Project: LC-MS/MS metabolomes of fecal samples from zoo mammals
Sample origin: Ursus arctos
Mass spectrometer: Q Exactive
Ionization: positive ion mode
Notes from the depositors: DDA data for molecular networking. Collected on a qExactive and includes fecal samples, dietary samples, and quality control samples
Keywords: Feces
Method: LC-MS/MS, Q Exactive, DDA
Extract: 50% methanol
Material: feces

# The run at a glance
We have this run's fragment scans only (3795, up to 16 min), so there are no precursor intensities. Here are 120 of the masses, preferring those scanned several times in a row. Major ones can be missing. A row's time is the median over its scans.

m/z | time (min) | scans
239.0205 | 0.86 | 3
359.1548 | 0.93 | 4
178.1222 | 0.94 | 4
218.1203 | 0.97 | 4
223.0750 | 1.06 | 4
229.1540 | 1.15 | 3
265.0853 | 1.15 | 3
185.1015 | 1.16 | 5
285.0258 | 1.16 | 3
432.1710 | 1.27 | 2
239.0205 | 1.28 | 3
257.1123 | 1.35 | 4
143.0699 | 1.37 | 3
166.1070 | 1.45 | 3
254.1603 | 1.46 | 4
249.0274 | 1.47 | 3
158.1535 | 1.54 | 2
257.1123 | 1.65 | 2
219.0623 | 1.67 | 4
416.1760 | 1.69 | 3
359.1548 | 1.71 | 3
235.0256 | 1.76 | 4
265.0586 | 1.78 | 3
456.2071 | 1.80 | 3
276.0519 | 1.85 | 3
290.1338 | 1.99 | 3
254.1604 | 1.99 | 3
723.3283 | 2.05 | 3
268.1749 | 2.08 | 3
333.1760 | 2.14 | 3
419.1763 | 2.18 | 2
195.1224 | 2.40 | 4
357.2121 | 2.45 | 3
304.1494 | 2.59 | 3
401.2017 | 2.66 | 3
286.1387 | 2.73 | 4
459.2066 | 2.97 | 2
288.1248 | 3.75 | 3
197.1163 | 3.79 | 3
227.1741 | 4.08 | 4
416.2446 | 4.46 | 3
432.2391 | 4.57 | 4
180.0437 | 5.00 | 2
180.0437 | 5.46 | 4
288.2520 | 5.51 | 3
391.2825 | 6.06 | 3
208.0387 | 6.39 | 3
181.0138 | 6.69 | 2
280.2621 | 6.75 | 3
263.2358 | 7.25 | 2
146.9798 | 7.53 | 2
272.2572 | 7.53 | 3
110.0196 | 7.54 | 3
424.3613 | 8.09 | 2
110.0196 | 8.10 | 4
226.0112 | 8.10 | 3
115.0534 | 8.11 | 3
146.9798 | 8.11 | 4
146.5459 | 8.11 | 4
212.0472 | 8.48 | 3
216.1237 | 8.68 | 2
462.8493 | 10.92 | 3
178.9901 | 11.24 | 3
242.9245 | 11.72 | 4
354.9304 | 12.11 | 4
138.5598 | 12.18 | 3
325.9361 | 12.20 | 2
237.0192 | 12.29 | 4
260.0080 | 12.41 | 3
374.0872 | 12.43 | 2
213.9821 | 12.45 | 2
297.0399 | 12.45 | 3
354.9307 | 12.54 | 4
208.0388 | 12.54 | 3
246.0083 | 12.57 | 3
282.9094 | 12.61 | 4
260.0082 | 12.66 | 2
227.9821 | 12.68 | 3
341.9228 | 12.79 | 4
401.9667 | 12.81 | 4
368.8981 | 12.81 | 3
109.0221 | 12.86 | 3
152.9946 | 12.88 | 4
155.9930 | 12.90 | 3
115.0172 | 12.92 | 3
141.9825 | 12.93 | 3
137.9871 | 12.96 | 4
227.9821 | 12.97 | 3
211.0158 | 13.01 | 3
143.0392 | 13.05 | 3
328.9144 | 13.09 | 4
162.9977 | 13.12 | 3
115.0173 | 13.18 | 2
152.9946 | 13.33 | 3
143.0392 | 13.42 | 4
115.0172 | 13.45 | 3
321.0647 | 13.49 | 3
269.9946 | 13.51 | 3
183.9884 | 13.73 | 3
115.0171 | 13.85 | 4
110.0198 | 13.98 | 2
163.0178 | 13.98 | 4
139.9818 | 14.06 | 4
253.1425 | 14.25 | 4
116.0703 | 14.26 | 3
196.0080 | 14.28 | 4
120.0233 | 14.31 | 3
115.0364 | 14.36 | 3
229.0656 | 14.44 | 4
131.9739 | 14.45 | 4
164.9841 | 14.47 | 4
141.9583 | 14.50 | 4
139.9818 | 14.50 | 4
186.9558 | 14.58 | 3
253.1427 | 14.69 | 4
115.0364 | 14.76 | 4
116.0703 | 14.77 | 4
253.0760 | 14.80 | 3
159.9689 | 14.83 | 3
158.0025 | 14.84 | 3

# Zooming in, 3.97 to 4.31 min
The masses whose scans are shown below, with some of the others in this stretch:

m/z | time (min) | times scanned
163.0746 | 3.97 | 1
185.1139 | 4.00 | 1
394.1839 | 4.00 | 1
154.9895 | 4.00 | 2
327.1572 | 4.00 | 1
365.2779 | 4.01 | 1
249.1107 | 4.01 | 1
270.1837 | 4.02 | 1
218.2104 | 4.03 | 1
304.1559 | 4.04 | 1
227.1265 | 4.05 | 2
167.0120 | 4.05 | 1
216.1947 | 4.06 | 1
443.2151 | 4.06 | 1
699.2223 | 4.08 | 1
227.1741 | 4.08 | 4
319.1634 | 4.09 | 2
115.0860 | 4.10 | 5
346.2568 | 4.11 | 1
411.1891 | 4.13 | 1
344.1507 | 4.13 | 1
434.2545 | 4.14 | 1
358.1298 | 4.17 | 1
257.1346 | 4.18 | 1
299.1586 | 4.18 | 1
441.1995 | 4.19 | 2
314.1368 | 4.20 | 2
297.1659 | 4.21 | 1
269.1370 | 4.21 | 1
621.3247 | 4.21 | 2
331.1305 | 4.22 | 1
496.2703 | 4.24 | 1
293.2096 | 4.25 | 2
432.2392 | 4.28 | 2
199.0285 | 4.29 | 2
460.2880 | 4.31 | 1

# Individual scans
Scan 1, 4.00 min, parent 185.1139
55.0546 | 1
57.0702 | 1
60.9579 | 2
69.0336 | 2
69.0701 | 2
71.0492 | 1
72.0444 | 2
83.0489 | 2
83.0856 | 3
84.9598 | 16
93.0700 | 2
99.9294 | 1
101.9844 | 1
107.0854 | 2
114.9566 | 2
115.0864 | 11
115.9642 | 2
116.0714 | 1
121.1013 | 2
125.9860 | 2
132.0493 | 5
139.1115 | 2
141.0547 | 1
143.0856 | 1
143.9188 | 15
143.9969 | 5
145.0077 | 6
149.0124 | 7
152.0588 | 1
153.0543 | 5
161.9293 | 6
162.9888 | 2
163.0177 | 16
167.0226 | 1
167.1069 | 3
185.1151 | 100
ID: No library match. No formula scored well. Small ions: 115.0864 C5H11N2O+, 57.0702 C4H9+.

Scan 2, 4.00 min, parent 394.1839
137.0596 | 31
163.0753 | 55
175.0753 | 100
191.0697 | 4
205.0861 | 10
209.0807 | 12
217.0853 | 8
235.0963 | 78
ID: Likely formula C20H24O7 ([M+NH4]+, ion C20H28NO7+).
Assigned peaks:
235.0963: C13H15O4+
217.0853: C13H13O3+
209.0807: C11H13O4+
205.0861: C12H13O3+
191.0697: C11H11O3+
175.0753: C11H11O2+
163.0753: C10H11O2+
137.0596: C8H9O2+

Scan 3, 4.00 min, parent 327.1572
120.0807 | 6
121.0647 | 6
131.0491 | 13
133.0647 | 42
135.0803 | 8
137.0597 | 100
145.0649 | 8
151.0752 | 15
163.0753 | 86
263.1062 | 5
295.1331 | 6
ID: The ion is C20H23O4+.
Assigned peaks:
295.1331: C19H19O3+
263.1062: C18H15O2+
163.0753: C10H11O2+
151.0752: C9H11O2+
145.0649: C10H9O+
137.0597: C8H9O2+
135.0803: C9H11O+
133.0647: C9H9O+
131.0491: C9H7O+
121.0647: C8H9O+

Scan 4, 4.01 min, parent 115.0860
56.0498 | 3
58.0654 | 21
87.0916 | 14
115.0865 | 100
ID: [M+H]+ of C5H10N2O; best candidate, uncertain: 1,3-Dimethyl-2-imidazolidinone, CN1CCN(C)C1=O.
Possible structures for C5H10N2O [M+H]+ (probability):
1,3-Dimethyl-2-imidazolidinone, CN1CCN(C)C1=O 68%
1-methylpiperazin-2-one, CN1CCNCC1=O 7%
other 25%
Assigned peaks:
115.0865: C5H11N2O+ (precursor)
87.0916: C4H11N2+
58.0654: C3H8N+
56.0498: C3H6N+

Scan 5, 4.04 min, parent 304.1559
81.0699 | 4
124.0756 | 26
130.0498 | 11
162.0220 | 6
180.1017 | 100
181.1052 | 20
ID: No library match. Formula candidates: C14H26NO4S+, score 0.81. Top candidate: [M+H]+ of C14H25NO4S. Under C14H26NO4S+: fragment formulas: 180.1017 C10H14NO2+, 162.0220 C5H8NO3S+, 130.0498 C5H8NO3+, 124.0756 C7H10NO+, 81.0699 C6H9+.

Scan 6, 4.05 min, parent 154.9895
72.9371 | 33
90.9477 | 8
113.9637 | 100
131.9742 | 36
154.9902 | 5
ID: Likely inorganic or metal-containing ion.

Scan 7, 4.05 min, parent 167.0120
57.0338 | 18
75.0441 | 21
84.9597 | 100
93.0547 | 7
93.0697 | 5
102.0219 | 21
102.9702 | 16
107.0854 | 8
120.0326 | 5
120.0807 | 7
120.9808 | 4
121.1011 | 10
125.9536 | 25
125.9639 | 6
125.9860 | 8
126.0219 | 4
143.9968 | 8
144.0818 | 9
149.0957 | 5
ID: Likely inorganic or metal-containing ion. This scan alone may not settle the call.

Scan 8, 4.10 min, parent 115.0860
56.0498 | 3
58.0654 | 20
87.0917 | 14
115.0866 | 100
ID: [M+H]+ of C5H10N2O; best candidate, uncertain: 1,3-Dimethyl-2-imidazolidinone, CN1CCN(C)C1=O.
Possible structures for C5H10N2O [M+H]+ (probability):
1,3-Dimethyl-2-imidazolidinone, CN1CCN(C)C1=O 68%
1-methylpiperazin-2-one, CN1CCNCC1=O 7%
other 25%
Assigned peaks:
115.0866: C5H11N2O+ (precursor)
87.0917: C4H11N2+
58.0654: C3H8N+
56.0498: C3H6N+

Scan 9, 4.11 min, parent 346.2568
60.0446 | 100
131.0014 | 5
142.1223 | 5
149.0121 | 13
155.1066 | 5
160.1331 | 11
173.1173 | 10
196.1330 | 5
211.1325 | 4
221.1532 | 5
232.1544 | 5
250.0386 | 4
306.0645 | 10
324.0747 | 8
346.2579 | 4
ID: Likely formula C18H35NO5 ([M+H]+, ion C18H36NO5+). This scan alone may not settle the call.
Possible structures for C18H35NO5 [M+H]+ (probability):
Broussonetine D, O=C(CCCCO)CCCCCCCCC1NC(CO)C(O)C1O 25%
OCCCC(O)CCCCCC=CCCC1NC(CO)C(O)C1O (in silico) 5%
other 70%
Assigned peaks:
346.2579: C18H36NO5+ (precursor)
232.1544: C11H22NO4+
173.1173: C9H17O3+
160.1331: C8H18NO2+
155.1066: C9H15O2+
142.1223: C8H16NO+
60.0446: C2H6NO+

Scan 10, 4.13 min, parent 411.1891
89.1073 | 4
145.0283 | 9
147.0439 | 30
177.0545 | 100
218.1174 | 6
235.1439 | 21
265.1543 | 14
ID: Likely COc1cc(C=CC(=O)NCCCCNC(=O)C=Cc2ccc(O)cc2)ccc1O (C23H26N2O5, [M+H]+).
Possible structures for C23H26N2O5 [M+H]+ (probability):
COc1cc(C=CC(=O)NCCCCNC(=O)C=Cc2ccc(O)cc2)ccc1O 72%
Coumaroyl feruloylputrescine, COc1cc(C=CC(=O)N(CCCCN)C(=O)C=Cc2ccc(O)cc2)ccc1O 4%
other 24%
Assigned peaks:
265.1543: C14H21N2O3+
235.1439: C13H19N2O2+ (*NCCCCNC(=O)C=Cc1ccc(O)cc1)
218.1174: C13H16NO2+ (*CCCCNC(=O)C=Cc1ccc(O)cc1)
177.0545: C10H9O3+ feruloyl acylium
147.0439: C9H7O2+ coumaroyl acylium
145.0283: C9H5O2+
89.1073: C4H13N2+

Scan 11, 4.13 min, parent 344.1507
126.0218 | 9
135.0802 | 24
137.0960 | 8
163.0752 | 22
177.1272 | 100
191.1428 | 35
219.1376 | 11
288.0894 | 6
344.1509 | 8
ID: Best ion formula, uncertain: C16H26NO5S+. This scan alone may not settle the call.
Assigned peaks:
344.1509: C16H26NO5S+ (precursor)
288.0894: C12H18NO5S+
219.1376: C14H19O2+
191.1428: C13H19O+
177.1272: C12H17O+
163.0752: C10H11O2+
137.0960: C9H13O+
135.0802: C9H11O+
126.0218: C2H8NO3S+

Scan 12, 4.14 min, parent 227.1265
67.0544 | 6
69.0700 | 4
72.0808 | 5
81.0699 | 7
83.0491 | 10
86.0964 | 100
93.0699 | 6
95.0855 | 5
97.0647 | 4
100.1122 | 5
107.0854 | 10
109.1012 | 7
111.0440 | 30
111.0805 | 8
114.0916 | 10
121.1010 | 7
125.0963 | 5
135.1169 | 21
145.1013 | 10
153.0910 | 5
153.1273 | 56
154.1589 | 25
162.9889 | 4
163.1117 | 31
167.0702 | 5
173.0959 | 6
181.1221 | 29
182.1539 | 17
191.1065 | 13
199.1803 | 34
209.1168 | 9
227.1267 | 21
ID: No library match. No formula scored well. Mass differences fit 2 H2O to 191.1065, CH2O2 to 181.1221, CH2O2 + H2O to 163.1117, C2H2O3 to 153.1273. Small ions: 163.1117 C11H15O+, 153.1273 C10H17O+, 135.1169 C10H15+, 121.1010 C9H13+, 111.0805 C7H11O+, 111.0440 C6H7O2+, 109.1012 C8H13+, 107.0854 C8H11+, 93.0699 C7H9+, 86.0964 C5H12N+, 83.0491 C5H7O+, 81.0699 C6H9+, 67.0544 C5H7+.

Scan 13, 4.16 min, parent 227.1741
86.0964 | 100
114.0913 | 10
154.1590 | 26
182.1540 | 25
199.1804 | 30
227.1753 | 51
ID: Tentatively Cyclo(L-leucyl-leucyl), CC(C)CC1NC(=O)C(CC(C)C)NC1=O or a related isomer (C12H22N2O2, [M+H]+).
Assigned peaks:
227.1753: C12H23N2O2+ (precursor)
199.1804: C11H23N2O+
182.1540: C11H20NO+
154.1590: C10H20N+
114.0913: C6H12NO+
86.0964: C5H12N+

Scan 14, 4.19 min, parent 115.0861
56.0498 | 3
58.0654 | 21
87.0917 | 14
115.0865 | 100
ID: [M+H]+ of C5H10N2O; best candidate, uncertain: 1,3-Dimethyl-2-imidazolidinone, CN1CCN(C)C1=O.
Possible structures for C5H10N2O [M+H]+ (probability):
1,3-Dimethyl-2-imidazolidinone, CN1CCN(C)C1=O 68%
1-methylpiperazin-2-one, CN1CCNCC1=O 7%
other 25%
Assigned peaks:
115.0865: C5H11N2O+ (precursor)
87.0917: C4H11N2+
58.0654: C3H8N+
56.0498: C3H6N+

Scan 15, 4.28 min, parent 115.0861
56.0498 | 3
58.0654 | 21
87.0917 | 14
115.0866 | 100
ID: [M+H]+ of C5H10N2O; best candidate, uncertain: 1,3-Dimethyl-2-imidazolidinone, CN1CCN(C)C1=O.
Possible structures for C5H10N2O [M+H]+ (probability):
1,3-Dimethyl-2-imidazolidinone, CN1CCN(C)C1=O 68%
1-methylpiperazin-2-one, CN1CCNCC1=O 7%
other 25%
Assigned peaks:
115.0866: C5H11N2O+ (precursor)
87.0917: C4H11N2+
58.0654: C3H8N+
56.0498: C3H6N+

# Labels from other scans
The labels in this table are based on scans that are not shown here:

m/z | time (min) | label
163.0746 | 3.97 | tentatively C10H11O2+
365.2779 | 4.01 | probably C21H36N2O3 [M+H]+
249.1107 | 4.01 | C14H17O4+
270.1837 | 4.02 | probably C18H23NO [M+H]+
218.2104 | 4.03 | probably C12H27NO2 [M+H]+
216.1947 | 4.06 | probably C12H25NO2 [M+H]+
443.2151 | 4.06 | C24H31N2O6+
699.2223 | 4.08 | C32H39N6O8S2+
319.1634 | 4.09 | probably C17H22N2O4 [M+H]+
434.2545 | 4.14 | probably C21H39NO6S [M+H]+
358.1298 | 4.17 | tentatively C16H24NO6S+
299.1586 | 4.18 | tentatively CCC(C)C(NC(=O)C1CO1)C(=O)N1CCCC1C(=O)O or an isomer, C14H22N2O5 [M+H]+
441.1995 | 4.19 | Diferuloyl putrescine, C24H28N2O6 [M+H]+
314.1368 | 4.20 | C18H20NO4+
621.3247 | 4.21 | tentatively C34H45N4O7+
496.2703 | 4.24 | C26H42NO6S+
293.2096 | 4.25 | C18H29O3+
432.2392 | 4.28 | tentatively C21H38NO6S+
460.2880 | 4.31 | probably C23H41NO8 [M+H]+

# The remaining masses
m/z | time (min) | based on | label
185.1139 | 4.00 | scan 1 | unknown
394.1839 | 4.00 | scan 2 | probably C20H24O7 [M+NH4]+
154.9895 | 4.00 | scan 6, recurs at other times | probably an inorganic or metal-containing ion (perhaps background, or a peak's tail)
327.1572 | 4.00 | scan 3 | C20H23O4+
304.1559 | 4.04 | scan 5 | unknown
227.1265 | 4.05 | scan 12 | unknown
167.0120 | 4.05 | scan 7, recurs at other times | probably an inorganic or metal-containing ion (perhaps background, or a peak's tail)
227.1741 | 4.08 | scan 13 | tentatively Cyclo(L-leucyl-leucyl) or an isomer, C12H22N2O2 [M+H]+
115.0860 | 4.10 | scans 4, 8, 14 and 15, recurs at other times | tentatively 1,3-Dimethyl-2-imidazolidinone, C5H10N2O [M+H]+ (perhaps background, or a peak's tail)
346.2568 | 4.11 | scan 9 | probably C18H35NO5 [M+H]+
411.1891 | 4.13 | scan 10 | likely COc1cc(C=CC(=O)NCCCCNC(=O)C=Cc2ccc(O)cc2)ccc1O, C23H26N2O5 [M+H]+
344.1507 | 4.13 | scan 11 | tentatively C16H26NO5S+
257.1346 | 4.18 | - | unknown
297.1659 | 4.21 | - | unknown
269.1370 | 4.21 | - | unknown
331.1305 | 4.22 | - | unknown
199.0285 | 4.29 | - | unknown